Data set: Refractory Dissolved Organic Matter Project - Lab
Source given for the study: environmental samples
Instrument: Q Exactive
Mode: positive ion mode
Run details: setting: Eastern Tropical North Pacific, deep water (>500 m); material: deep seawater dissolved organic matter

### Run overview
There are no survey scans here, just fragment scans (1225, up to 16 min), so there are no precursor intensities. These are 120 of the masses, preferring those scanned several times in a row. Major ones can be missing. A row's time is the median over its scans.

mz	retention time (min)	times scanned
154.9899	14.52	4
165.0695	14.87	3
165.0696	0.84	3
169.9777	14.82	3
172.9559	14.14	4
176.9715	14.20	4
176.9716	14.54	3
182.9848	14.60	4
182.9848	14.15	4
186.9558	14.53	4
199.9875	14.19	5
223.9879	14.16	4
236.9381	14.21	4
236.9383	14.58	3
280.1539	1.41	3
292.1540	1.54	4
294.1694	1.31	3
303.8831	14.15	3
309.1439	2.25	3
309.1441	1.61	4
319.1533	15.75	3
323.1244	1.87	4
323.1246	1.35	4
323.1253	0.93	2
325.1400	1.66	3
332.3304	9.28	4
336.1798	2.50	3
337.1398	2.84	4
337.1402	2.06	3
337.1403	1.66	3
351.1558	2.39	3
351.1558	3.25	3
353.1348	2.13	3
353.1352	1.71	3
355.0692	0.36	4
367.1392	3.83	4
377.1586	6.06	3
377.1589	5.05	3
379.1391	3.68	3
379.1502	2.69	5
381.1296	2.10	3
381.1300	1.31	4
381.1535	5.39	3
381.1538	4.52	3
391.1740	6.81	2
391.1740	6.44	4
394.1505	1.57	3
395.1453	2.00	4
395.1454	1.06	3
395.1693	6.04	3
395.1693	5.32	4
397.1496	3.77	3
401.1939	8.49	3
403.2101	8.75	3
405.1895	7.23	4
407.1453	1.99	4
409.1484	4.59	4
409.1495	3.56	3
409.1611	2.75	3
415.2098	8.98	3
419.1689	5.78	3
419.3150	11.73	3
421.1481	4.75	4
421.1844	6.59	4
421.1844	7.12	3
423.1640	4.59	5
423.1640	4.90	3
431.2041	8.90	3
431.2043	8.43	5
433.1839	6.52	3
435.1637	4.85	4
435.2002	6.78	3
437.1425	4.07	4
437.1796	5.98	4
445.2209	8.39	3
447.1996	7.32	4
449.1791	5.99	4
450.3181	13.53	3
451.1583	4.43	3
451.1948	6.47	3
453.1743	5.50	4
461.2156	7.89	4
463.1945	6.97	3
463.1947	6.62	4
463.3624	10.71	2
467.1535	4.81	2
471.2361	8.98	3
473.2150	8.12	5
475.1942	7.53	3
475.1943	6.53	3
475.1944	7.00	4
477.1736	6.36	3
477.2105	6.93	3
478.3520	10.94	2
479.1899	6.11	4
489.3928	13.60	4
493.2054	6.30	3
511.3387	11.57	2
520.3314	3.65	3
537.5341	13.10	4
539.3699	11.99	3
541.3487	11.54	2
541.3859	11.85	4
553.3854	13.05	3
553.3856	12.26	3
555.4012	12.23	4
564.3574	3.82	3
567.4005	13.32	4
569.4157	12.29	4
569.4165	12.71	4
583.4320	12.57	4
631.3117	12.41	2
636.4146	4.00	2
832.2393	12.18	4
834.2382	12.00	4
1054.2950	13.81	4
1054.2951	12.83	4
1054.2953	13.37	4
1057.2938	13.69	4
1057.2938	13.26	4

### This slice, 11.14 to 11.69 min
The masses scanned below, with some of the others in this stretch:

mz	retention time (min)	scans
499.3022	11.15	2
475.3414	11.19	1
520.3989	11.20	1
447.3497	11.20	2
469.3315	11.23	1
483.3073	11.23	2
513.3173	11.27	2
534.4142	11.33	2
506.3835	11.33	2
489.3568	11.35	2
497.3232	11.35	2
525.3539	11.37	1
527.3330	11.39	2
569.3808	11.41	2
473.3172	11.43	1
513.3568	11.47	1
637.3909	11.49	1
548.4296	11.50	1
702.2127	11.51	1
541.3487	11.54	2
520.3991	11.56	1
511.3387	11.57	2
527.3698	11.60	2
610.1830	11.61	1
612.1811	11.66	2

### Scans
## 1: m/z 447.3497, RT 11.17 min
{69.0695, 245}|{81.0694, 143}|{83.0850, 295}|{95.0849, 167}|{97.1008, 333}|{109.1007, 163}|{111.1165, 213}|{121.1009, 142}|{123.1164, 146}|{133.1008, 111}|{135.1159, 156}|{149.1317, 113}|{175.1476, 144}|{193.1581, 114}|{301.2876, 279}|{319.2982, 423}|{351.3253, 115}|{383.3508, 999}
Formula candidates: C25H51O4S+ 0.48. Small ions: 149.1317 C11H17+, 135.1159 C10H15+, 133.1008 C10H13+, 123.1164 C9H15+, 121.1009 C9H13+, 111.1165 C8H15+, 109.1007 C8H13+, 97.1008 C7H13+, 95.0849 C7H11+, 83.0850 C6H11+, 81.0694 C6H9+, 69.0695 C5H9+.

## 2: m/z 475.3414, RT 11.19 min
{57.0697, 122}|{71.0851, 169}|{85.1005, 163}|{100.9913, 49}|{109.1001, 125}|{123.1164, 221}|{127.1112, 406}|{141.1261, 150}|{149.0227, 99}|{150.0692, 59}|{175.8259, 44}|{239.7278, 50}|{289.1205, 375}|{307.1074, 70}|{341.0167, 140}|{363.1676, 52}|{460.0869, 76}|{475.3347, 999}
Small ions: 127.1112 C8H15O+, 123.1164 C9H15+, 109.1001 C8H13+, 85.1005 C6H13+, 71.0851 C5H11+, 57.0697 C4H9+.

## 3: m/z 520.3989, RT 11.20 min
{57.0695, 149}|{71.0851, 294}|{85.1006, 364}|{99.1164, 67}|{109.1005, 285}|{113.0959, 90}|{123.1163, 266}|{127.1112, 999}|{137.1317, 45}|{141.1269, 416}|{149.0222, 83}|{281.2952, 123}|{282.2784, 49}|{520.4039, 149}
Formula candidates: C31H54NO5+ 0.88. Assuming C31H54NO5+: assigned ions: 282.2784 C18H36NO+, 149.0222 C8H5O3+, 141.1269 C9H17O+, 137.1317 C10H17+, 127.1112 C8H15O+, 123.1163 C9H15+, 113.0959 C7H13O+, 109.1005 C8H13+, 99.1164 C7H15+, 85.1006 C6H13+, 71.0851 C5H11+, 57.0695 C4H9+.

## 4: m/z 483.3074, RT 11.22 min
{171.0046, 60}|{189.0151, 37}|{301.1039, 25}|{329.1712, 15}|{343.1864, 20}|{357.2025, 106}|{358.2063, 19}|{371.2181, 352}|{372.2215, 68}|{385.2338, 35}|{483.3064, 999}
Tentative composition C28H44NaO5+.
Assigned peaks:
  189.0151 C8H6NaO4+
  301.1039 C15H18NaO5+ (loss of C13H26)
  329.1712 C18H26NaO4+ (loss of C10H18O)
  343.1864 C19H28NaO4+ (loss of C9H16O)
  357.2025 C20H30NaO4+ (loss of C8H14O)
  371.2181 C21H32NaO4+ (loss of C7H12O)
  385.2338 C22H34NaO4+ (loss of C6H10O)
  483.3064 C28H44NaO5+ precursor

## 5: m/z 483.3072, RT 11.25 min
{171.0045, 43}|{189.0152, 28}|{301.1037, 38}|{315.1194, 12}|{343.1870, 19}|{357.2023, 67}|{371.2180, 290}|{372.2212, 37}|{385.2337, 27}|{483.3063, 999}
Tentative composition C28H44NaO5+.
Assigned peaks:
  189.0152 C8H6NaO4+
  301.1037 C15H18NaO5+ (loss of C13H26)
  315.1194 C16H20NaO5+ (loss of C12H24)
  343.1870 C19H28NaO4+ (loss of C9H16O)
  357.2023 C20H30NaO4+ (loss of C8H14O)
  371.2180 C21H32NaO4+ (loss of C7H12O)
  385.2337 C22H34NaO4+ (loss of C6H10O)
  483.3063 C28H44NaO5+ precursor

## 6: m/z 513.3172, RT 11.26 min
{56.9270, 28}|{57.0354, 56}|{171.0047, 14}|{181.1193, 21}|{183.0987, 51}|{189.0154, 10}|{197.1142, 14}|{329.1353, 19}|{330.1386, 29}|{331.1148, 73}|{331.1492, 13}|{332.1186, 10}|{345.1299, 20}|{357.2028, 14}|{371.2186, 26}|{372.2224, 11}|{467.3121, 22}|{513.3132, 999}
Mass differences fit CH2O2 to 467.3121.

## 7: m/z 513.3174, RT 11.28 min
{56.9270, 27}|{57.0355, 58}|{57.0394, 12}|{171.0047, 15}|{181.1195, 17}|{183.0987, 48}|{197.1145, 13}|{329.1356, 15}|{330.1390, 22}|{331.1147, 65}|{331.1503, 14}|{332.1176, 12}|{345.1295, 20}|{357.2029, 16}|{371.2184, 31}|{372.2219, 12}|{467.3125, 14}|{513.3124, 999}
Mass differences fit CH2O2 to 467.3125.

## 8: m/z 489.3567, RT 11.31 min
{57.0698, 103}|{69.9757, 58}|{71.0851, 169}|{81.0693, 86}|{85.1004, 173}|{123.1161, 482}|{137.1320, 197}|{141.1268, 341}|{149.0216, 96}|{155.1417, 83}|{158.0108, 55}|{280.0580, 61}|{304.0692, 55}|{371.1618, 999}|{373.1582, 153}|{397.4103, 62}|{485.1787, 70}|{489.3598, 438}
Tentative composition C30H49O5+.
Assigned peaks:
  57.0698 C4H9+
  71.0851 C5H11+
  81.0693 C6H9+
  85.1004 C6H13+
  123.1161 C9H15+
  137.1320 C10H17+
  141.1268 C9H17O+
  155.1417 C10H19O+
  489.3598 C30H49O5+ precursor

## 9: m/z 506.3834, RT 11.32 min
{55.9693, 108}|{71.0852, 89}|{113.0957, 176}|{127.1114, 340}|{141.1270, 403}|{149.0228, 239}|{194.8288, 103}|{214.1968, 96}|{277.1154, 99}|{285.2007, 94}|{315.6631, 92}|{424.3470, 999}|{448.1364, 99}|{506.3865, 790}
Small ions: 141.1270 C9H17O+, 127.1114 C8H15O+, 113.0957 C7H13O+, 71.0852 C5H11+.

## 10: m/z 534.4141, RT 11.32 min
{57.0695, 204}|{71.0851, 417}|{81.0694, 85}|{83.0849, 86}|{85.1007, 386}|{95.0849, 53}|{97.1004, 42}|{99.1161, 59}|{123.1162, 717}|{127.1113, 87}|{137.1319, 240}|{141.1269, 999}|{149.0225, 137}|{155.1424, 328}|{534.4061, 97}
Tentative composition C32H56NO5+.
Assigned peaks:
  57.0695 C4H9+
  71.0851 C5H11+
  81.0694 C6H9+
  83.0849 C6H11+
  85.1007 C6H13+
  95.0849 C7H11+
  97.1004 C7H13+
  99.1161 C7H15+
  123.1162 C9H15+
  127.1113 C8H15O+
  137.1319 C10H17+
  141.1269 C9H17O+
  149.0225 C8H5O3+
  155.1424 C10H19O+

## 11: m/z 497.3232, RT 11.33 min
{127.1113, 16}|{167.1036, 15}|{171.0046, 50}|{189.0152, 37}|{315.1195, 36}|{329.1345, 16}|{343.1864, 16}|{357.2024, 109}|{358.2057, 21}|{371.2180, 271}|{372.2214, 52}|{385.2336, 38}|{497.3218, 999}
Tentative composition C29H46NaO5+.
Assigned peaks:
  127.1113 C8H15O+
  167.1036 C8H16NaO2+
  189.0152 C8H6NaO4+
  315.1195 C16H20NaO5+ (loss of C13H26)
  329.1345 C17H22NaO5+ (loss of C12H24)
  343.1864 C19H28NaO4+ (loss of C10H18O)
  357.2024 C20H30NaO4+ (loss of C9H16O)
  371.2180 C21H32NaO4+ (loss of C8H14O)
  385.2336 C22H34NaO4+ (loss of C7H12O)
  497.3218 C29H46NaO5+ precursor

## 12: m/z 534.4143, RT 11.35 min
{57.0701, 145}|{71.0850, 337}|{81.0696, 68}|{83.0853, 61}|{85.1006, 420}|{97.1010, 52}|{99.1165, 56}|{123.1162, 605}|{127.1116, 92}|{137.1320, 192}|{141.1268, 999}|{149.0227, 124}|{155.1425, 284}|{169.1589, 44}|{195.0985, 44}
Tentative composition C32H56NO5+.
Assigned peaks:
  57.0701 C4H9+
  71.0850 C5H11+
  81.0696 C6H9+
  83.0853 C6H11+
  85.1006 C6H13+
  97.1010 C7H13+
  99.1165 C7H15+
  123.1162 C9H15+
  127.1116 C8H15O+
  137.1320 C10H17+
  141.1268 C9H17O+
  149.0227 C8H5O3+
  155.1425 C10H19O+
  169.1589 C11H21O+

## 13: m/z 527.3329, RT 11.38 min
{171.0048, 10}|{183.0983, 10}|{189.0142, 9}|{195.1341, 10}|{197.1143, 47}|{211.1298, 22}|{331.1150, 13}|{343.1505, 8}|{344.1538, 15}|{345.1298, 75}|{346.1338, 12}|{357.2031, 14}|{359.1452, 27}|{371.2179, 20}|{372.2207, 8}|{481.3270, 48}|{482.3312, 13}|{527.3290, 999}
Ion C30H48NaO6+, likely [M+Na]+ of C30H48O6; structure open.
Assigned peaks:
  183.0983 C8H16NaO3+
  189.0142 C8H6NaO4+
  195.1341 C10H20NaO2+
  197.1143 C9H18NaO3+
  211.1298 C10H20NaO3+
  331.1150 C16H20NaO6+ (loss of C14H28)
  343.1505 C18H24NaO5+ (loss of C12H24O)
  345.1298 C17H22NaO6+ (loss of C13H26)
  359.1452 C18H24NaO6+ (loss of C12H24)
  371.2179 C21H32NaO4+ (loss of C9H16O2)
  481.3270 C29H46NaO4+ (loss of CH2O2)
  527.3290 C30H48NaO6+ precursor

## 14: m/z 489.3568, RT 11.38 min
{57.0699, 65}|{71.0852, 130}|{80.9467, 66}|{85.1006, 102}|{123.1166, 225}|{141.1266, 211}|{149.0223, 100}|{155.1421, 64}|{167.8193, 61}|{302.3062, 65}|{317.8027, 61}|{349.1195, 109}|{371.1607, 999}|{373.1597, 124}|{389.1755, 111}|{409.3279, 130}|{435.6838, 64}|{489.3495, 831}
Small ions: 155.1421 C10H19O+, 141.1266 C9H17O+, 123.1166 C9H15+, 85.1006 C6H13+, 71.0852 C5H11+, 57.0699 C4H9+.

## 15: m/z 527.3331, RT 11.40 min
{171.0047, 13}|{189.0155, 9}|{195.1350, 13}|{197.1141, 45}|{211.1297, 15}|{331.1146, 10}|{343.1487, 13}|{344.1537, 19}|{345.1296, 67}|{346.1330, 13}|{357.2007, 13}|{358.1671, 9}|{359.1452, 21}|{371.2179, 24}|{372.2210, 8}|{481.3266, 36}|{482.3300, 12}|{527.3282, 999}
Formula candidates: C30H48NaO6+ 0.11. Mass differences fit CH2O2 to 481.3266.

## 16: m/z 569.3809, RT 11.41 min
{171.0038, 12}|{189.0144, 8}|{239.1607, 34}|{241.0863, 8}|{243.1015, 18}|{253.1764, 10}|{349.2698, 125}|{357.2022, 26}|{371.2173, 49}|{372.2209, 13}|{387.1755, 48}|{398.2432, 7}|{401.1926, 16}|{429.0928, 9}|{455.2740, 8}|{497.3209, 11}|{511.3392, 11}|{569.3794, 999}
Ion C33H54NaO6+, likely [M+Na]+ of C33H54O6; structure open.
Assigned peaks:
  189.0144 C8H6NaO4+
  239.1607 C12H24NaO3+
  243.1015 C15H15O3+
  253.1764 C13H26NaO3+
  349.2698 C20H38NaO3+
  357.2022 C20H30NaO4+
  371.2173 C21H32NaO4+ (loss of C12H22O2)
  387.1755 C20H28NaO6+ (loss of C13H26)
  401.1926 C21H30NaO6+ (loss of C12H24)
  455.2740 C26H40NaO5+ (loss of C7H14O)
  497.3209 C29H46NaO5+ (loss of C4H8O)
  569.3794 C33H54NaO6+ precursor

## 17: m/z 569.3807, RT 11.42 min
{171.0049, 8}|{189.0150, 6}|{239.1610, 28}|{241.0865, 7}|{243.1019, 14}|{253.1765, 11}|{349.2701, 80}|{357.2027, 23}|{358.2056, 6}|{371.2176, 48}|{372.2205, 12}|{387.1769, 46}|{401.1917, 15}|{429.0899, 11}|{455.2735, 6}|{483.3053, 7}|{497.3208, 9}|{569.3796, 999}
Ion C33H54NaO6+, likely [M+Na]+ of C33H54O6; structure open.
Assigned peaks:
  189.0150 C8H6NaO4+
  239.1610 C12H24NaO3+
  253.1765 C13H26NaO3+
  349.2701 C20H38NaO3+
  357.2027 C20H30NaO4+
  371.2176 C21H32NaO4+ (loss of C12H22O2)
  387.1769 C20H28NaO6+ (loss of C13H26)
  401.1917 C21H30NaO6+ (loss of C12H24)
  455.2735 C26H40NaO5+ (loss of C7H14O)
  483.3053 C28H44NaO5+ (loss of C5H10O)
  497.3208 C29H46NaO5+ (loss of C4H8O)
  569.3796 C33H54NaO6+ precursor

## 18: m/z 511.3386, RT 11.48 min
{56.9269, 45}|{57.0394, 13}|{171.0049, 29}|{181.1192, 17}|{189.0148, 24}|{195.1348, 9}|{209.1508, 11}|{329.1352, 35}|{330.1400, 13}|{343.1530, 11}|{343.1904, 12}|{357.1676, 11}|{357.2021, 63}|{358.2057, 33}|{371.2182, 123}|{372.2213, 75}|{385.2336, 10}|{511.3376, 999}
Ion C30H48NaO5+, likely [M+Na]+ of C30H48O5; structure open.
Assigned peaks:
  181.1192 C9H18NaO2+
  189.0148 C8H6NaO4+
  195.1348 C10H20NaO2+
  209.1508 C11H22NaO2+
  329.1352 C17H22NaO5+ (loss of C13H26)
  357.2021 C20H30NaO4+ (loss of C10H18O)
  371.2182 C21H32NaO4+ (loss of C9H16O)
  385.2336 C22H34NaO4+ (loss of C8H14O)
  511.3376 C30H48NaO5+ precursor

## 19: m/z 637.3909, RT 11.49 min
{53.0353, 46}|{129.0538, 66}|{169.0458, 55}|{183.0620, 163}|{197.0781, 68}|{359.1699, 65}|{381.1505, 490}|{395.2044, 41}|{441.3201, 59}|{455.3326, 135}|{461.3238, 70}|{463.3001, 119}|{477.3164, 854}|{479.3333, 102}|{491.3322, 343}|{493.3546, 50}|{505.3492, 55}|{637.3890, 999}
Ion C33H58NaO10+, likely [M+Na]+ of C33H58O10; structure open. Class: Glycerolipids.
Assigned peaks:
  129.0538 C6H9O3+
  169.0458 C6H10NaO4+
  183.0620 C7H12NaO4+
  197.0781 C8H14NaO4+
  359.1699 C17H27O8+
  381.1505 C17H26NaO8+
  395.2044 C21H31O7+
  441.3201 C25H45O6+ (loss of C8H13NaO4)
  455.3326 C24H48NaO6+ (loss of C9H10O4)
  461.3238 C28H45O5+
  463.3001 C25H44NaO6+ (loss of C8H14O4)
  477.3164 C26H46NaO6+ (loss of C7H12O4)
  491.3322 C27H48NaO6+ (loss of C6H10O4)
  637.3890 C33H58NaO10+ precursor
Structure candidates for C33H58O10 [M+Na]+, most likely first:
  CCCCCCCCCCCCCCCC(=O)OCC(COC(=O)CCCCC(=O)OC)OC(=O)CCCCC(=O)OC, p=0.18
  something else, p=0.82

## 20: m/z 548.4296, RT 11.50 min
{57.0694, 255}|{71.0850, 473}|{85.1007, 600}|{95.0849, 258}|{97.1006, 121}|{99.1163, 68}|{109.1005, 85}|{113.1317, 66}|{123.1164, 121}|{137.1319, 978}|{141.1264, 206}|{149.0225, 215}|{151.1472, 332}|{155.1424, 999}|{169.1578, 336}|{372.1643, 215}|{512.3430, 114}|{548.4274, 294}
Tentative composition C33H58NO5+.
Assigned peaks:
  57.0694 C4H9+
  71.0850 C5H11+
  85.1007 C6H13+
  95.0849 C7H11+
  97.1006 C7H13+
  99.1163 C7H15+
  109.1005 C8H13+
  113.1317 C8H17+
  123.1164 C9H15+
  137.1319 C10H17+
  141.1264 C9H17O+
  149.0225 C8H5O3+
  151.1472 C11H19+
  155.1424 C10H19O+
  169.1578 C11H21O+
  548.4274 C33H58NO5+ precursor

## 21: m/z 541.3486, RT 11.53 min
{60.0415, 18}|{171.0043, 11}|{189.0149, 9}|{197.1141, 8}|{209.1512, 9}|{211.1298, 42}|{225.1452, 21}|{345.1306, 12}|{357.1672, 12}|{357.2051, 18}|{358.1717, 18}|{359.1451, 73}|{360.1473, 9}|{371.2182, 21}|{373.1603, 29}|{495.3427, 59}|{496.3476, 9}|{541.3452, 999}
Ion C31H50NaO6+, likely [M+Na]+ of C31H50O6; structure open.
Assigned peaks:
  189.0149 C8H6NaO4+
  197.1141 C9H18NaO3+
  209.1512 C11H22NaO2+
  211.1298 C10H20NaO3+
  225.1452 C11H22NaO3+
  345.1306 C17H22NaO6+ (loss of C14H28)
  357.1672 C19H26NaO5+ (loss of C12H24O)
  357.2051 C22H29O4+
  359.1451 C18H24NaO6+ (loss of C13H26)
  371.2182 C21H32NaO4+ (loss of C10H18O2)
  373.1603 C19H26NaO6+ (loss of C12H24)
  495.3427 C30H48NaO4+ (loss of CH2O2)
  541.3452 C31H50NaO6+ precursor

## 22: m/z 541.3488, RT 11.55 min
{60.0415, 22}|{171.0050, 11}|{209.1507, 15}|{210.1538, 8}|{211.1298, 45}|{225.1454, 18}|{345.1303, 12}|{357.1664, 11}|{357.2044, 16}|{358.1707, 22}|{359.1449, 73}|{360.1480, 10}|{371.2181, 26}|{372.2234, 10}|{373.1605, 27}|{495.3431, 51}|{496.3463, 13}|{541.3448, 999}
Ion C31H50NaO6+, likely [M+Na]+ of C31H50O6; structure open.
Assigned peaks:
  209.1507 C11H22NaO2+
  211.1298 C10H20NaO3+
  225.1454 C11H22NaO3+
  345.1303 C17H22NaO6+ (loss of C14H28)
  357.1664 C19H26NaO5+ (loss of C12H24O)
  357.2044 C22H29O4+
  359.1449 C18H24NaO6+ (loss of C13H26)
  371.2181 C21H32NaO4+ (loss of C10H18O2)
  373.1605 C19H26NaO6+ (loss of C12H24)
  495.3431 C30H48NaO4+ (loss of CH2O2)
  541.3448 C31H50NaO6+ precursor

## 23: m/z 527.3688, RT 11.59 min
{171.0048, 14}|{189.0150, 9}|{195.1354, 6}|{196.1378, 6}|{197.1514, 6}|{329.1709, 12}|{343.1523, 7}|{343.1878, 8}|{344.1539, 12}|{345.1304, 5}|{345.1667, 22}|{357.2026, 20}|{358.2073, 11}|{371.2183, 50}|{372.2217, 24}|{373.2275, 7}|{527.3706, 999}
Ion C31H52NaO5+, likely [M+Na]+ of C31H52O5; structure open.
Assigned peaks:
  189.0150 C8H6NaO4+
  195.1354 C10H20NaO2+
  329.1709 C18H26NaO4+ (loss of C13H26O)
  343.1878 C19H28NaO4+ (loss of C12H24O)
  345.1667 C18H26NaO5+ (loss of C13H26)
  357.2026 C20H30NaO4+ (loss of C11H22O)
  371.2183 C21H32NaO4+ (loss of C10H20O)
  527.3706 C31H52NaO5+ precursor

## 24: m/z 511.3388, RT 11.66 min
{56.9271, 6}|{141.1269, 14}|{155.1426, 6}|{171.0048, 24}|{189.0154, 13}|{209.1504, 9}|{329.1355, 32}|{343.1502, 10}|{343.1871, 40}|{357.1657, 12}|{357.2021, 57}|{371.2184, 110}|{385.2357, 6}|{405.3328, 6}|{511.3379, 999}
Ion C30H48NaO5+, likely [M+Na]+ of C30H48O5; structure open. Class: Benzene and substituted derivatives.
Assigned peaks:
  141.1269 C9H17O+
  155.1426 C10H19O+
  189.0154 C8H6NaO4+
  209.1504 C11H22NaO2+
  329.1355 C17H22NaO5+ (loss of C13H26)
  343.1502 C18H24NaO5+ (loss of C12H24)
  343.1871 C19H28NaO4+ (loss of C11H20O)
  357.1657 C19H26NaO5+ (loss of C11H22)
  357.2021 C20H30NaO4+ (loss of C10H18O)
  371.2184 C21H32NaO4+ (loss of C9H16O)
  385.2357 C24H33O4+
  511.3379 C30H48NaO5+ precursor

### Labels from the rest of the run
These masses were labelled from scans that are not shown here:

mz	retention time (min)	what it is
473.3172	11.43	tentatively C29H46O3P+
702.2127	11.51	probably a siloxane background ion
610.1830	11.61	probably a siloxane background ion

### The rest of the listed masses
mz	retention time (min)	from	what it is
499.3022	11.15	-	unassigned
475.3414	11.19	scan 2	unassigned
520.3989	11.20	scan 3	unassigned
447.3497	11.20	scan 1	unassigned
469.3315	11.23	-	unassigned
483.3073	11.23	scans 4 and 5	tentatively C28H44NaO5+
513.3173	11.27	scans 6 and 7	unassigned
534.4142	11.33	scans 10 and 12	tentatively C32H56NO5+
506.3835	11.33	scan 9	unassigned
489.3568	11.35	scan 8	tentatively C30H49O5+
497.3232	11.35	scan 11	tentatively C29H46NaO5+
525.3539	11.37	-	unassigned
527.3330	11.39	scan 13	probably C30H48O6 [M+Na]+
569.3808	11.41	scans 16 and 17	probably C33H54O6 [M+Na]+
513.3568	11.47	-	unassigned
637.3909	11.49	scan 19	probably C33H58O10 [M+Na]+
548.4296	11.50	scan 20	tentatively C33H58NO5+
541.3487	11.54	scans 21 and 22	probably C31H50O6 [M+Na]+
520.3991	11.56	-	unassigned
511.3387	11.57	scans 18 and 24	probably C30H48O5 [M+Na]+
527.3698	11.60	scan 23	probably C31H52O5 [M+Na]+
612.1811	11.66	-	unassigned